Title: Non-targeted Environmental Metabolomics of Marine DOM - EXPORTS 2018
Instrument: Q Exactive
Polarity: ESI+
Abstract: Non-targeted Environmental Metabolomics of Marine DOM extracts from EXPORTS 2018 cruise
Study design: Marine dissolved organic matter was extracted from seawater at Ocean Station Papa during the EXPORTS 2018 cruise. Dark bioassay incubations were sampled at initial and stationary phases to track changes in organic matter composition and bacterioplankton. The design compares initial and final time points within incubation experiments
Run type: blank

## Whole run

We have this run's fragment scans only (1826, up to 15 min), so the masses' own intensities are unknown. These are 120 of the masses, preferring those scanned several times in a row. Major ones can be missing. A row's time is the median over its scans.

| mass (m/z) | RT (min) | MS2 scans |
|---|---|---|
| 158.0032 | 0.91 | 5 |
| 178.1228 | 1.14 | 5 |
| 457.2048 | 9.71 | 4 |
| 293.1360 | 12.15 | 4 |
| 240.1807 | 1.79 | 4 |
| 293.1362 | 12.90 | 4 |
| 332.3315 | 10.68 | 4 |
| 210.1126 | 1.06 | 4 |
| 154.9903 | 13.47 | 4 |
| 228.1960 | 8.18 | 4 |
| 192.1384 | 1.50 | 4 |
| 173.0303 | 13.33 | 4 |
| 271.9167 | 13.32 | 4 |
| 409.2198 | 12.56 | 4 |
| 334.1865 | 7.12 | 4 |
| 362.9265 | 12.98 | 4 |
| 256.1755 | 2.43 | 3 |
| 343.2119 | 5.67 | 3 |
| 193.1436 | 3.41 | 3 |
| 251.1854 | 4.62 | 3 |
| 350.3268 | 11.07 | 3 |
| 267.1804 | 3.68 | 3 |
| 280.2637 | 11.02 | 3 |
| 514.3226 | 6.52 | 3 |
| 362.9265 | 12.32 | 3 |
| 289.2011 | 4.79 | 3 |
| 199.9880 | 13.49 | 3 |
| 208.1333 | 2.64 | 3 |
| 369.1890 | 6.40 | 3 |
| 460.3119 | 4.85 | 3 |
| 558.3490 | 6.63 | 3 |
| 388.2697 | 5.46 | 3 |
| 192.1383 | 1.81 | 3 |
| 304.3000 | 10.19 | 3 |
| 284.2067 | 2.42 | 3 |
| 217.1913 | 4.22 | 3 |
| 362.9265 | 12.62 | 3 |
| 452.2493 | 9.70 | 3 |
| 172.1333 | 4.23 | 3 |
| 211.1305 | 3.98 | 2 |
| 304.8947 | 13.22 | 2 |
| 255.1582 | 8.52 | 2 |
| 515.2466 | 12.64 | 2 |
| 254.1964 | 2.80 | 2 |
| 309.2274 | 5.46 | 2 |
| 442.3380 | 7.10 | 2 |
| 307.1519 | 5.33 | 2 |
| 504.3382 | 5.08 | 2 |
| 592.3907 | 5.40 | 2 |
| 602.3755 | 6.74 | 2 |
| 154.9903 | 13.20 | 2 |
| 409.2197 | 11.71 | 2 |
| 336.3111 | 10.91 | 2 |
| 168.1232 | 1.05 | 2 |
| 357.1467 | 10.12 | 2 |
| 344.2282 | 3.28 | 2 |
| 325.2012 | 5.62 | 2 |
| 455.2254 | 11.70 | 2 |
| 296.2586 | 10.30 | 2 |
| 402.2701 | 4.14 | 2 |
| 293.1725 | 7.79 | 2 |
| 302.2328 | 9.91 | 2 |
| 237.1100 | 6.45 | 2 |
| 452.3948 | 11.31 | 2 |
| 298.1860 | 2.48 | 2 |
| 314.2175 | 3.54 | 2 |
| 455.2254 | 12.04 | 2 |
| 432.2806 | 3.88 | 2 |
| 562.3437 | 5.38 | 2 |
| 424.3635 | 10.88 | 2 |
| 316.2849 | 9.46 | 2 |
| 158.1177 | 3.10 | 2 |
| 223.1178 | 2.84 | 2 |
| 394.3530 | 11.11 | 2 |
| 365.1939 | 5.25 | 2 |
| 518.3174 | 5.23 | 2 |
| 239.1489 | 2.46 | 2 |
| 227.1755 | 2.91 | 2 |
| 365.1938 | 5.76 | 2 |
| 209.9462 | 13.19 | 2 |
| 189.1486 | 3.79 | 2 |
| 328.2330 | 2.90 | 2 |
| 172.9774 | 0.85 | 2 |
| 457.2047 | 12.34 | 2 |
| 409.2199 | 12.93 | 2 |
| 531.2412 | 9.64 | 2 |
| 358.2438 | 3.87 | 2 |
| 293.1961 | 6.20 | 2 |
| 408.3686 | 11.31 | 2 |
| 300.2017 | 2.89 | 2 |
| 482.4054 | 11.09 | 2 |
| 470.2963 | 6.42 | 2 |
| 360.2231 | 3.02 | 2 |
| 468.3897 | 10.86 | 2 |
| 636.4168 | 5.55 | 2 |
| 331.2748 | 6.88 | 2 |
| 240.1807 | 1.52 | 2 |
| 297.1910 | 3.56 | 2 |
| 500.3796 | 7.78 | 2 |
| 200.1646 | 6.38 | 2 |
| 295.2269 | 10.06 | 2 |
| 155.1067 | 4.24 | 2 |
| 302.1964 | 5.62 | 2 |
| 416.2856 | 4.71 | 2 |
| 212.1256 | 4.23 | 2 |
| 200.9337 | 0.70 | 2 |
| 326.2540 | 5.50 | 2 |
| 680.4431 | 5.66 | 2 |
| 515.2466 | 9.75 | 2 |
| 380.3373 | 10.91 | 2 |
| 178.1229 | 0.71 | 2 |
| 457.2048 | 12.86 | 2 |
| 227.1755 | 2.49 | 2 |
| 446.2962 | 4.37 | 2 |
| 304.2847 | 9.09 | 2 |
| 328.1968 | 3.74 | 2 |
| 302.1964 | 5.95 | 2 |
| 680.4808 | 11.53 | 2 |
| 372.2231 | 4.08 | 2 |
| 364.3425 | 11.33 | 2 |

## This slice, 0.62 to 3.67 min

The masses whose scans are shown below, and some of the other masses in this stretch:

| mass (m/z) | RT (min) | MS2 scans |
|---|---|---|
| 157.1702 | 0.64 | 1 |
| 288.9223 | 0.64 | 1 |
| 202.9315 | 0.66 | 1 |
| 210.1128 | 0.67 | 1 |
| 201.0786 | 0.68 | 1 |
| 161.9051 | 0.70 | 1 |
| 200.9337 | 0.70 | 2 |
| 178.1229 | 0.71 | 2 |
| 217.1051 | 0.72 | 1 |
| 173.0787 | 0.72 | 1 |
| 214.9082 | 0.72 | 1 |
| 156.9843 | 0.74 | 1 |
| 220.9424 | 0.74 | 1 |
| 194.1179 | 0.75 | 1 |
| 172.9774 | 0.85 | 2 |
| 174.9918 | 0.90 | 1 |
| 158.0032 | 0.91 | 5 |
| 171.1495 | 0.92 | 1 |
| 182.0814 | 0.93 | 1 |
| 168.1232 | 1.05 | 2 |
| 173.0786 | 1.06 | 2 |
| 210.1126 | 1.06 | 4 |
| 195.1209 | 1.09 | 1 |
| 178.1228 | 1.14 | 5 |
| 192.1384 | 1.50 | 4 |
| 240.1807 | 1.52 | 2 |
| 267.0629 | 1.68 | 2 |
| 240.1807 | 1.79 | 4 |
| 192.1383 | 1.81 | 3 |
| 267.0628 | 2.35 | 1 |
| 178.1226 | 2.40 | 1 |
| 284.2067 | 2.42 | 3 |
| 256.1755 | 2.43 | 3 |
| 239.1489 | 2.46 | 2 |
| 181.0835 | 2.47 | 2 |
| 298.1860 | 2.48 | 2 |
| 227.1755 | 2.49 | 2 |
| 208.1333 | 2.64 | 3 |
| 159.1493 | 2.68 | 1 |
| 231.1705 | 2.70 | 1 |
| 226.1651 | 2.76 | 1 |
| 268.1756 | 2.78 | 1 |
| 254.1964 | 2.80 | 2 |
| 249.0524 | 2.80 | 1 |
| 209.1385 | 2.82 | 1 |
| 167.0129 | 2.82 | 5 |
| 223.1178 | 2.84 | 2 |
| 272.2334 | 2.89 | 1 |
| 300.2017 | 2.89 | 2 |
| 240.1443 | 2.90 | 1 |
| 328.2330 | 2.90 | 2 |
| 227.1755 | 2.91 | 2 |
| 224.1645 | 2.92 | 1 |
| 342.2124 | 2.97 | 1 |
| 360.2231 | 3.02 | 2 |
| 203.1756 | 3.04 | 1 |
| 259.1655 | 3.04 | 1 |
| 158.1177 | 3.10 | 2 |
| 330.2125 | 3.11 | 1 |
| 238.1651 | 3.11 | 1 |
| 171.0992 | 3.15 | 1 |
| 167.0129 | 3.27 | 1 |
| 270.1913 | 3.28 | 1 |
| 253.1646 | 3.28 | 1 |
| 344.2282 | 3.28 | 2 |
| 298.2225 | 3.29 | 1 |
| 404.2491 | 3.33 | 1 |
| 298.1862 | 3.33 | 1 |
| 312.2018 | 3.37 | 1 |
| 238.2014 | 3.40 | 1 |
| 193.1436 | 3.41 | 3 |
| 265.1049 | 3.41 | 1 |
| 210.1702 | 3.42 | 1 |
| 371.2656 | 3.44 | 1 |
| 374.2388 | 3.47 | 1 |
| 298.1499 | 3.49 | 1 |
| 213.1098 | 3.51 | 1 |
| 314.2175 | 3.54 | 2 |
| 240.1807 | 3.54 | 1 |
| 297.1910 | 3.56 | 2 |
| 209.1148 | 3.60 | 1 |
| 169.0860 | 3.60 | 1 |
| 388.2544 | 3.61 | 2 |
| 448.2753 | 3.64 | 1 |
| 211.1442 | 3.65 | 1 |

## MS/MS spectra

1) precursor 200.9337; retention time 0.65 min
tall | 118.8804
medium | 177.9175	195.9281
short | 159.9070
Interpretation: Likely inorganic or metal-containing ion.

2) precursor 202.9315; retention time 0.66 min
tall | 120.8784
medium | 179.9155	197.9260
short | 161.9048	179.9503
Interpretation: Likely inorganic or metal-containing ion.

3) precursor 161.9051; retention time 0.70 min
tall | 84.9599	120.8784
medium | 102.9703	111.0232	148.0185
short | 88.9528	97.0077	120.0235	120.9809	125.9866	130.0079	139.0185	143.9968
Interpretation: Likely inorganic or metal-containing ion.

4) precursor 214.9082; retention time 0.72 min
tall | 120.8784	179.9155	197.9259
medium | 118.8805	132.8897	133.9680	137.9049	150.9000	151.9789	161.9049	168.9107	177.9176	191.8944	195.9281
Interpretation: Likely inorganic or metal-containing ion.

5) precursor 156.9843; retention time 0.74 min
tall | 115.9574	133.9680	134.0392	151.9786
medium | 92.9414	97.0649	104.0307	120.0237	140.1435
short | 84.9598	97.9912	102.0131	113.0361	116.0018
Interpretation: Likely inorganic or metal-containing ion.

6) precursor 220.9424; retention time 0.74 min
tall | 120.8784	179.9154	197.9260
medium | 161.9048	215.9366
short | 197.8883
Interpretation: Likely inorganic or metal-containing ion.

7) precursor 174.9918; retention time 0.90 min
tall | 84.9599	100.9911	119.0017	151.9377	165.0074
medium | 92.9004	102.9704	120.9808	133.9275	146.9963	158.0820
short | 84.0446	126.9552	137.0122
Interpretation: Probably not a sample metabolite as such: calcium adduct ion, CaC4H7O5+.

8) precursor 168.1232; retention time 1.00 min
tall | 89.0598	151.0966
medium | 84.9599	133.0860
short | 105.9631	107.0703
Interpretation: [M+NH4]+ of C6H14O4, probably Triethylene glycol, OCCOCCOCCO. Class: Organooxygen compounds.
Annotated peaks: 151.0966 C6H15O4+ loss of NH3; 133.0860 C6H13O3+ loss of H2O + NH3; 107.0703 C4H11O3+ (*OCCOCCO); 89.0598 C4H9O2+ (*CCOCCO)
Possible structures for C6H14O4 [M+NH4]+ (probability): Triethylene glycol, OCCOCCOCCO: 81%; other: 19%

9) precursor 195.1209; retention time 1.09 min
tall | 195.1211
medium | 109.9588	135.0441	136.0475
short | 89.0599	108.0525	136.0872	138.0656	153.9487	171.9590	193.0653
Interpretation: The ion is C11H16NO2+. The selected precursor is its M+1 isotope peak.

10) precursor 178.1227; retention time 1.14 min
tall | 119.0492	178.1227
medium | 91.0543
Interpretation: The ion is C11H16NO+.
Annotated peaks: 178.1227 C11H16NO+ (precursor); 119.0492 C8H7O+ loss of C3H9N; 91.0543 C7H7+ loss of C4H9NO

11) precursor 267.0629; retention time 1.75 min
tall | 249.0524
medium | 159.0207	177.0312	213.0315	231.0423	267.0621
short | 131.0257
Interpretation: Tentatively 3-[bis(2-carboxyethyl)phosphoryl]propanoic acid, O=C(O)CCP(=O)(CCC(=O)O)CCC(=O)O (C9H15O7P, [M+H]+). Class: Carboxylic acids and derivatives.
Annotated peaks: 267.0621 C9H16O7P+ (precursor); 249.0524 C9H14O6P+ loss of H2O; 231.0423 C9H12O5P+ loss of 2 H2O; 213.0315 C9H10O4P+ loss of 3 H2O; 177.0312 C6H10O4P+ loss of C3H6O3; 159.0207 C6H8O3P+ loss of C3H8O4
Possible structures for C9H15O7P [M+H]+ (probability): 3-[bis(2-carboxyethyl)phosphoryl]propanoic acid, O=C(O)CCP(=O)(CCC(=O)O)CCC(=O)O: 55%; other: 45%

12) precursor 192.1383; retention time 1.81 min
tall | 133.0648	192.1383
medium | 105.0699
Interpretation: The ion is C12H18NO+.
Annotated peaks: 192.1383 C12H18NO+ (precursor); 133.0648 C9H9O+ loss of C3H9N; 105.0699 C8H9+ loss of C4H9NO
Possible structures for C12H18NO [M]+ (probability): trimethyl-[2-(4-methylphenyl)-2-oxoethyl]azanium, Cc1ccc(C(=O)C[N+](C)(C)C)cc1: 39%; other: 61%

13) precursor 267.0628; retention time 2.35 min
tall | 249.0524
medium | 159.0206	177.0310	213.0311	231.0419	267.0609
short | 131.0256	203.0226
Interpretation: Tentatively 3-[bis(2-carboxyethyl)phosphoryl]propanoic acid, O=C(O)CCP(=O)(CCC(=O)O)CCC(=O)O (C9H15O7P, [M+H]+). Class: Carboxylic acids and derivatives.
Annotated peaks: 267.0609 C9H16O7P+ (precursor); 249.0524 C9H14O6P+ loss of H2O; 231.0419 C9H12O5P+ loss of 2 H2O; 213.0311 C9H10O4P+ loss of 3 H2O; 177.0310 C6H10O4P+ loss of C3H6O3; 159.0206 C6H8O3P+ loss of C3H8O4
Possible structures for C9H15O7P [M+H]+ (probability): 3-[bis(2-carboxyethyl)phosphoryl]propanoic acid, O=C(O)CCP(=O)(CCC(=O)O)CCC(=O)O: 53%; other: 47%

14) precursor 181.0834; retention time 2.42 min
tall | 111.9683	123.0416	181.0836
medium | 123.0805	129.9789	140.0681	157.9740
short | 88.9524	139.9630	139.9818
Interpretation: Ion formula probably C8H14NaO3+.
Annotated peaks: 181.0836 C8H14NaO3+ (precursor); 123.0416 C5H8NaO2+ loss of C3H6O
Possible structures for C8H14O3 [M+Na]+ (probability): 1-hydroxypropyl 2-methylbut-2-enoate, CC=C(C)C(=O)OC(O)CC: 33%; 1-hydroxypropyl 3-methylbut-2-enoate, CCC(O)OC(=O)C=C(C)C: 17%; other: 50%

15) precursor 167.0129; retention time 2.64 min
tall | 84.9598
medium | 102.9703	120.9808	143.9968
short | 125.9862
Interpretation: Likely inorganic or metal-containing ion.

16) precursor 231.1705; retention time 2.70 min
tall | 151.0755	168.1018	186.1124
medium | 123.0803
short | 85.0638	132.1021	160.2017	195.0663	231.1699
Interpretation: Ion formula probably C11H23N2O3+.
Annotated peaks: 231.1699 C11H23N2O3+ (precursor); 186.1124 C9H16NO3+ loss of C2H7N; 168.1018 C9H14NO2+; 132.1021 C6H14NO2+ loss of C5H9NO

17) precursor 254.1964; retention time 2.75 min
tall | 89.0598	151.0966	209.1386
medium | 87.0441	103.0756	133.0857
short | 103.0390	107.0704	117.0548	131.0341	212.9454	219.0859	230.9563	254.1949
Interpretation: Ion formula probably C11H28NO5+. Class: Organooxygen compounds.
Annotated peaks: 254.1949 C11H28NO5+ (precursor); 209.1386 C9H21O5+ loss of C2H7N; 151.0966 C6H15O4+ loss of C5H13NO; 133.0857 C6H13O3+; 117.0548 C5H9O3+; 103.0756 C5H11O2+; 89.0598 C4H9O2+; 87.0441 C4H7O2+

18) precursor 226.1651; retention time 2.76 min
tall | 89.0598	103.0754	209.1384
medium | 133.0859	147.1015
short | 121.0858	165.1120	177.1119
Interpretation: [M+NH4]+ of C9H20O5, probably COCCOCCOCCOCCO. Class: Organooxygen compounds.
Annotated peaks: 209.1384 C9H21O5+ loss of NH3; 177.1119 C8H17O4+; 165.1120 C7H17O4+ loss of C2H7NO; 147.1015 C7H15O3+ (*CCOCCOCCOC); 133.0859 C6H13O3+; 121.0858 C5H13O3+ loss of C4H11NO2; 103.0754 C5H11O2+ (*CCOCCOC); 89.0598 C4H9O2+
Possible structures for C9H20O5 [M+NH4]+ (probability): COCCOCCOCCOCCO: 81%; other: 19%

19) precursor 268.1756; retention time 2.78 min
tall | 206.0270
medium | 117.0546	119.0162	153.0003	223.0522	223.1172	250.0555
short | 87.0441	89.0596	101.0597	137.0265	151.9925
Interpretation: The ion is C11H26NO6+. A better scan would help confirm this. Some main peaks are unassigned, so the spectrum may be mixed.

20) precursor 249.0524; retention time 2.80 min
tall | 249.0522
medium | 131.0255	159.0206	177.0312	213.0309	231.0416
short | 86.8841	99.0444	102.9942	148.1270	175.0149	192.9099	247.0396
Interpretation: Probably not a sample metabolite as such: calcium adduct ion, CaC7H15NO6+.

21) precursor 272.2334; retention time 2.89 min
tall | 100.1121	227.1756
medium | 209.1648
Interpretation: Mass differences fit C2H7N to 227.1756. Tentative formulas, best first: C14H30N3O2+ 0.79. If right, neutral C14H29N3O2, [M+H]+. Under C14H30N3O2+: peaks explained: 227.1756 C12H23N2O2+, 209.1648 C12H21N2O+, 100.1121 C6H14N+.

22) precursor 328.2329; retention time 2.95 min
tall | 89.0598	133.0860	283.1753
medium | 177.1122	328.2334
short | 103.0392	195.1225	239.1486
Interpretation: Tentatively CCOCCOCCOCCOCCOCCOCCO (C14H30O7, [M+NH4]+). Class: Organooxygen compounds.
Annotated peaks: 328.2334 C14H34NO7+ (precursor); 283.1753 C12H27O7+ loss of C2H7N; 239.1486 C10H23O6+ loss of C4H11NO; 177.1122 C8H17O4+; 133.0860 C6H13O3+; 89.0598 C4H9O2+
Possible structures for C14H30O7 [M+NH4]+ (probability): CCOCCOCCOCCOCCOCCOCCO: 63%; other: 37%

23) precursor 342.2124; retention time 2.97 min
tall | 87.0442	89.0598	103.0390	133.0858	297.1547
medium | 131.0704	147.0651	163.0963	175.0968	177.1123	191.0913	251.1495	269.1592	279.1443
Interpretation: Tentatively CCOC(=O)COCCOCCOCCOCCOCCO or a related isomer (C14H28O8, [M+NH4]+).
Annotated peaks: 297.1547 C12H25O8+ loss of C2H7N; 279.1443 C12H23O7+; 269.1592 C11H25O7+ loss of C3H7NO; 251.1495 C11H23O6+ loss of C3H9NO2; 177.1123 C8H17O4+ loss of C6H15NO4; 175.0968 C8H15O4+; 163.0963 C7H15O4+ loss of C7H17NO4; 147.0651 C6H11O4+; 133.0858 C6H13O3+; 131.0704 C6H11O3+; 103.0390 C4H7O3+; 89.0598 C4H9O2+; 87.0442 C4H7O2+
Possible structures for C14H28O8 [M+NH4]+ (probability): CCOC(=O)COCCOCCOCCOCCOCCO: 42%; other: 58%

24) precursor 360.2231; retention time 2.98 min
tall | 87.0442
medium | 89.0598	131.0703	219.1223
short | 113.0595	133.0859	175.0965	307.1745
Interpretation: Ion formula probably C14H34NO9+. Another ion of the same compound would help confirm this.
Annotated peaks: 307.1745 C14H27O7+ loss of 2 H2O + NH3; 131.0703 C6H11O3+; 113.0595 C6H9O2+; 89.0598 C4H9O2+; 87.0442 C4H7O2+

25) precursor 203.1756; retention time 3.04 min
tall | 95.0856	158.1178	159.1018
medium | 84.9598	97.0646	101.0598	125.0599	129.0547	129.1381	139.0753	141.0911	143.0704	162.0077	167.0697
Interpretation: Mass differences fit C2H7N to 158.1178. Small ions: 158.1178 C8H16NO2+, 101.0598 C5H9O2+, 95.0856 C7H11+.

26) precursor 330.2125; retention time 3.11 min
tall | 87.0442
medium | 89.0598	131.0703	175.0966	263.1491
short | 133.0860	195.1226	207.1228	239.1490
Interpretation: C13H32NO8+; most likely C13H28O8 as [M+NH4]+. No structure assigned. Class: Organooxygen compounds.
Annotated peaks: 263.1491 C12H23O6+; 239.1490 C10H23O6+ loss of C3H9NO2; 175.0966 C8H15O4+; 133.0860 C6H13O3+; 131.0703 C6H11O3+; 89.0598 C4H9O2+; 87.0442 C4H7O2+
Possible structures for C13H28O8 [M+NH4]+ (probability): OCCOCCOCCOCCOCCOCC(O)CO: 6%; COC(O)COCCOCCOCCOCCOCCO: 5%; other: 89%

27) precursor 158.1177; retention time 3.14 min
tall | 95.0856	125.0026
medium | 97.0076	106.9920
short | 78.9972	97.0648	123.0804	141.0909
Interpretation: Ion formula probably C8H16NO2+. Possibly formed in the source.
Annotated peaks: 141.0909 C8H13O2+ loss of NH3; 95.0856 C7H11+ loss of CH5NO2

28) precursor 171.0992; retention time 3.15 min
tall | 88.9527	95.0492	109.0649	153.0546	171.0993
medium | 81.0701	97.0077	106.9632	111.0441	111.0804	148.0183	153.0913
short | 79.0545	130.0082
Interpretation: Small ions: 111.0441 C6H7O2+, 95.0492 C6H7O+.

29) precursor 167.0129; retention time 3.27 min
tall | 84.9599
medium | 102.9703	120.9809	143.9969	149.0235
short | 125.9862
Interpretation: Likely inorganic or metal-containing ion.

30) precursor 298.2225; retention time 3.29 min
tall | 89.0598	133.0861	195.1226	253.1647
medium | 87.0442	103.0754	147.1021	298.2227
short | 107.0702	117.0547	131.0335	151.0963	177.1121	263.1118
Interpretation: Ion formula probably C13H32NO6+.
Annotated peaks: 298.2227 C13H32NO6+ (precursor); 253.1647 C11H25O6+ loss of C2H7N; 195.1226 C8H19O5+ loss of C5H13NO; 151.0963 C6H15O4+ loss of C7H17NO2; 147.1021 C7H15O3+; 133.0861 C6H13O3+; 117.0547 C5H9O3+; 107.0702 C4H11O3+ loss of C9H21NO3; 103.0754 C5H11O2+; 89.0598 C4H9O2+; 87.0442 C4H7O2+

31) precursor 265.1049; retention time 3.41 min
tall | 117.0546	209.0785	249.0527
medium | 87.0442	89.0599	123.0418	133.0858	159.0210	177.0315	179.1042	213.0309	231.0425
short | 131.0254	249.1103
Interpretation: Mass differences fit C3H2O3 to 179.1042. Small ions: 133.0858 C6H13O3+, 117.0546 C5H9O3+, 89.0599 C4H9O2+, 87.0442 C4H7O2+. Possible markers: 89.0599 (polyethylene glycol unit).

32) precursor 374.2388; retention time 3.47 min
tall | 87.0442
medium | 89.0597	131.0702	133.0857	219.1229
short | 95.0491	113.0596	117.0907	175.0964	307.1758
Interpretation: Ion formula probably C15H36NO9+.
Annotated peaks: 307.1758 C14H27O7+; 175.0964 C8H15O4+; 133.0857 C6H13O3+; 131.0702 C6H11O3+; 113.0596 C6H9O2+; 89.0597 C4H9O2+; 87.0442 C4H7O2+
Possible structures for C15H32O9 [M+NH4]+ (probability): COC(O)COCCOCCOCCOCCOCCOCCO: 41%; other: 59%

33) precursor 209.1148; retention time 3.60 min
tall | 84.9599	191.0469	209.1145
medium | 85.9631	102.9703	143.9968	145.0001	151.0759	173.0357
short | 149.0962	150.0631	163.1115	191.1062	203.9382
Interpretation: Small ions: 151.0759 C9H11O2+.

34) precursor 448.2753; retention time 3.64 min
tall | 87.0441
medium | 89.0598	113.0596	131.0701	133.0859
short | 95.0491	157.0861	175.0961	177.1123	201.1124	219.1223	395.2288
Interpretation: Ion formula probably C18H42NO11+.
Annotated peaks: 395.2288 C18H35O9+ loss of 2 H2O + NH3; 219.1223 C10H19O5+; 175.0961 C8H15O4+; 157.0861 C8H13O3+; 133.0859 C6H13O3+; 131.0701 C6H11O3+; 113.0596 C6H9O2+; 95.0491 C6H7O+; 89.0598 C4H9O2+; 87.0441 C4H7O2+

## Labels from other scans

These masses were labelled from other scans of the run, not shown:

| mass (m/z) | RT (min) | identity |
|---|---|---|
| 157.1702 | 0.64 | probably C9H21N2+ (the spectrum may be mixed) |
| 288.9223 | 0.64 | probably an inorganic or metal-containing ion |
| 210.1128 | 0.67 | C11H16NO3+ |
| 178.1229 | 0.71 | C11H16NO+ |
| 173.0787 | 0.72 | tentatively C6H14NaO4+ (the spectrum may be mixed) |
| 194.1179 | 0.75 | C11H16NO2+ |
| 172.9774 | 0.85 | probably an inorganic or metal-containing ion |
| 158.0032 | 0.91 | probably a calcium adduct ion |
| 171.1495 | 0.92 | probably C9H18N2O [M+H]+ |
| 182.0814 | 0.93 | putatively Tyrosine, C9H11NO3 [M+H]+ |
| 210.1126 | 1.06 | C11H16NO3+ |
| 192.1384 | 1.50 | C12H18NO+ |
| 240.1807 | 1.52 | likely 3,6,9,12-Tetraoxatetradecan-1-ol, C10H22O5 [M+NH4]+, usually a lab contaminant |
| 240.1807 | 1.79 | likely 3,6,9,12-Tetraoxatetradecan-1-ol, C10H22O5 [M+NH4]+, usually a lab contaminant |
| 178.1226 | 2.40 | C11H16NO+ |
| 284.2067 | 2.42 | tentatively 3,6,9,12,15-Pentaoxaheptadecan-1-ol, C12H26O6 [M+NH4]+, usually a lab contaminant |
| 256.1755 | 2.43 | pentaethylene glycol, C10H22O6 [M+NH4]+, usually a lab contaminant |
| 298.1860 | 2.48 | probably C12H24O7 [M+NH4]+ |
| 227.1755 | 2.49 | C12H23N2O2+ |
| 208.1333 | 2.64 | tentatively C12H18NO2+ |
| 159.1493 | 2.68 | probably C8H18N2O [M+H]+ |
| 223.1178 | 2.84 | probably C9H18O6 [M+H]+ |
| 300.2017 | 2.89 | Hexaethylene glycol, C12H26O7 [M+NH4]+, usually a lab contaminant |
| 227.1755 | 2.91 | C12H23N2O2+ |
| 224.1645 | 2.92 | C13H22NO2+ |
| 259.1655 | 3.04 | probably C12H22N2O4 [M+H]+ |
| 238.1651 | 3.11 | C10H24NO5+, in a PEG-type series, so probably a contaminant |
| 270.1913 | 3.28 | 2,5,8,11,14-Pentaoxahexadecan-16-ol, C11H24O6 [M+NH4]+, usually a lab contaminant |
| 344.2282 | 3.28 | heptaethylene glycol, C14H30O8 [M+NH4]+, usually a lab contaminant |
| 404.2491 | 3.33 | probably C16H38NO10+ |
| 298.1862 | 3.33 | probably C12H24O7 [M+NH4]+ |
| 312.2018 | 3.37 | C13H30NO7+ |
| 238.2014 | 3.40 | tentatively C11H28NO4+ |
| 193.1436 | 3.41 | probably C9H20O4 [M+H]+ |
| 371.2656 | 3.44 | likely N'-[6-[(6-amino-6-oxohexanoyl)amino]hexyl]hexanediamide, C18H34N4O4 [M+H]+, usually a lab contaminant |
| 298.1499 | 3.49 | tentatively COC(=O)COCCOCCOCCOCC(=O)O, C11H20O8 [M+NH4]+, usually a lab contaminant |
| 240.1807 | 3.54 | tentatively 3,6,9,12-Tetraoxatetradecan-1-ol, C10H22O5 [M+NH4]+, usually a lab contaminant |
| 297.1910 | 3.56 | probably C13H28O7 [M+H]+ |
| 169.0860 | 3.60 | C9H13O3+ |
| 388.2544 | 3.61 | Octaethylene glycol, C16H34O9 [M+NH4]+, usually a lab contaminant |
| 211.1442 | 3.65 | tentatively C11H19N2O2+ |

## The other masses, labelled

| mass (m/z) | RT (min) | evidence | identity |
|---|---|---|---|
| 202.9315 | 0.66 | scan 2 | probably an inorganic or metal-containing ion |
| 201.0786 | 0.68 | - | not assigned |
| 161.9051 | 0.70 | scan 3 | probably an inorganic or metal-containing ion |
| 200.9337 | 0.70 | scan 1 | probably an inorganic or metal-containing ion |
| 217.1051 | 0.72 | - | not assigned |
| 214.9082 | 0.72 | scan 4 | probably an inorganic or metal-containing ion |
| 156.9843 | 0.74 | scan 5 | probably an inorganic or metal-containing ion |
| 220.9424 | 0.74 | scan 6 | probably an inorganic or metal-containing ion |
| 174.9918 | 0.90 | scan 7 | probably a calcium adduct ion |
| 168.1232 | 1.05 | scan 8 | likely Triethylene glycol, C6H14O4 [M+NH4]+, usually a lab contaminant |
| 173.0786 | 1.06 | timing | probably [M+Na]+ of the molecule that gives 168.1232 (likely Triethylene glycol), usually a lab contaminant |
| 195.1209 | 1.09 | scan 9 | perhaps an isotope peak of C11H16NO2+ |
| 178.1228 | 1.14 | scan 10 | C11H16NO+ |
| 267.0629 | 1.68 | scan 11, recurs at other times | tentatively 3-[bis(2-carboxyethyl)phosphoryl]propanoic acid, C9H15O7P [M+H]+ (perhaps background, or a peak's tail) |
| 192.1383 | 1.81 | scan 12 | C12H18NO+ |
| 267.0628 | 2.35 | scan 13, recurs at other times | tentatively 3-[bis(2-carboxyethyl)phosphoryl]propanoic acid, C9H15O7P [M+H]+ (perhaps background, or a peak's tail) |
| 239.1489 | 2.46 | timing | probably [M+H]+ of the molecule that gives 256.1755 (pentaethylene glycol), usually a lab contaminant |
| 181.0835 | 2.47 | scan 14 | tentatively C8H14NaO3+ |
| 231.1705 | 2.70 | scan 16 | tentatively C11H23N2O3+ |
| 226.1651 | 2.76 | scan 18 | likely COCCOCCOCCOCCO, C9H20O5 [M+NH4]+, usually a lab contaminant |
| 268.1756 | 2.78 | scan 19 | probably C11H26NO6+ (the spectrum may be mixed) |
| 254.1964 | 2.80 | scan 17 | tentatively C11H28NO5+ |
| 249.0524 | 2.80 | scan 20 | probably a calcium adduct ion |
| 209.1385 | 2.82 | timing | probably [M+H]+ of the molecule that gives 226.1651 (likely COCCOCCOCCOCCO), usually a lab contaminant |
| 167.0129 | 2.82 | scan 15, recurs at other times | probably an inorganic or metal-containing ion (perhaps background, or a peak's tail) |
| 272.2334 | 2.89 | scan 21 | not assigned |
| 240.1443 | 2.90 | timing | probably [M+NH4]+ of the molecule that gives 223.1178 (C9H18O6) |
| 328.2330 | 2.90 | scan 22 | tentatively CCOCCOCCOCCOCCOCCOCCO, C14H30O7 [M+NH4]+, usually a lab contaminant |
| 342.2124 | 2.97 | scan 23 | tentatively CCOC(=O)COCCOCCOCCOCCOCCO or an isomer, C14H28O8 [M+NH4]+, usually a lab contaminant |
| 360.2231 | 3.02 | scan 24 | tentatively C14H34NO9+ |
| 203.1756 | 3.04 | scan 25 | not assigned |
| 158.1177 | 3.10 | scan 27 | tentatively C8H16NO2+ |
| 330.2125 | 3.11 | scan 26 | probably C13H28O8 [M+NH4]+ |
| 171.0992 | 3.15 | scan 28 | not assigned |
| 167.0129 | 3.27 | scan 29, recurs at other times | probably an inorganic or metal-containing ion (perhaps background, or a peak's tail) |
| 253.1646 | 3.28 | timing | probably [M+H]+ of the molecule that gives 270.1913 (2,5,8,11,14-Pentaoxahexadecan-16-ol), usually a lab contaminant |
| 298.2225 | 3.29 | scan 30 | tentatively C13H32NO6+ |
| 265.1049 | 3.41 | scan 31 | not assigned |
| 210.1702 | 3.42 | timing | probably [M+NH4]+ of the molecule that gives 193.1436 (C9H20O4) |
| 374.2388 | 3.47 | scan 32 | tentatively C15H36NO9+ |
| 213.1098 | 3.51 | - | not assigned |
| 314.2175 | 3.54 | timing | probably [M+NH4]+ of the molecule that gives 297.1910 (C13H28O7) |
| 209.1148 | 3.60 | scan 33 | not assigned |
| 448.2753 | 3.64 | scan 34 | tentatively C18H42NO11+ |

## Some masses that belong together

- At 1.05 min, 2 masses probably come from one molecule, likely Triethylene glycol (C6H14O4), usually a lab contaminant: 168.1232 [M+NH4]+ and 173.0786 [M+Na]+.
- At 2.43 min, 2 masses probably come from one molecule, pentaethylene glycol (C10H22O6), usually a lab contaminant: 256.1755 [M+NH4]+ and 239.1489 [M+H]+.
- At 2.76 min, 2 masses probably come from one molecule, likely COCCOCCOCCOCCO (C9H20O5), usually a lab contaminant: 226.1651 [M+NH4]+ and 209.1385 [M+H]+.
- At 2.84 min, 2 masses probably come from one molecule, C9H18O6: 223.1178 [M+H]+ and 240.1443 [M+NH4]+.
- At 3.28 min, 2 masses probably come from one molecule, 2,5,8,11,14-Pentaoxahexadecan-16-ol (C11H24O6), usually a lab contaminant: 270.1913 [M+NH4]+ and 253.1646 [M+H]+.
- At 3.41 min, 2 masses probably come from one molecule, C9H20O4: 193.1436 [M+H]+ and 210.1702 [M+NH4]+.
- At 3.56 min, 2 masses probably come from one molecule, C13H28O7: 297.1910 [M+H]+ and 314.2175 [M+NH4]+.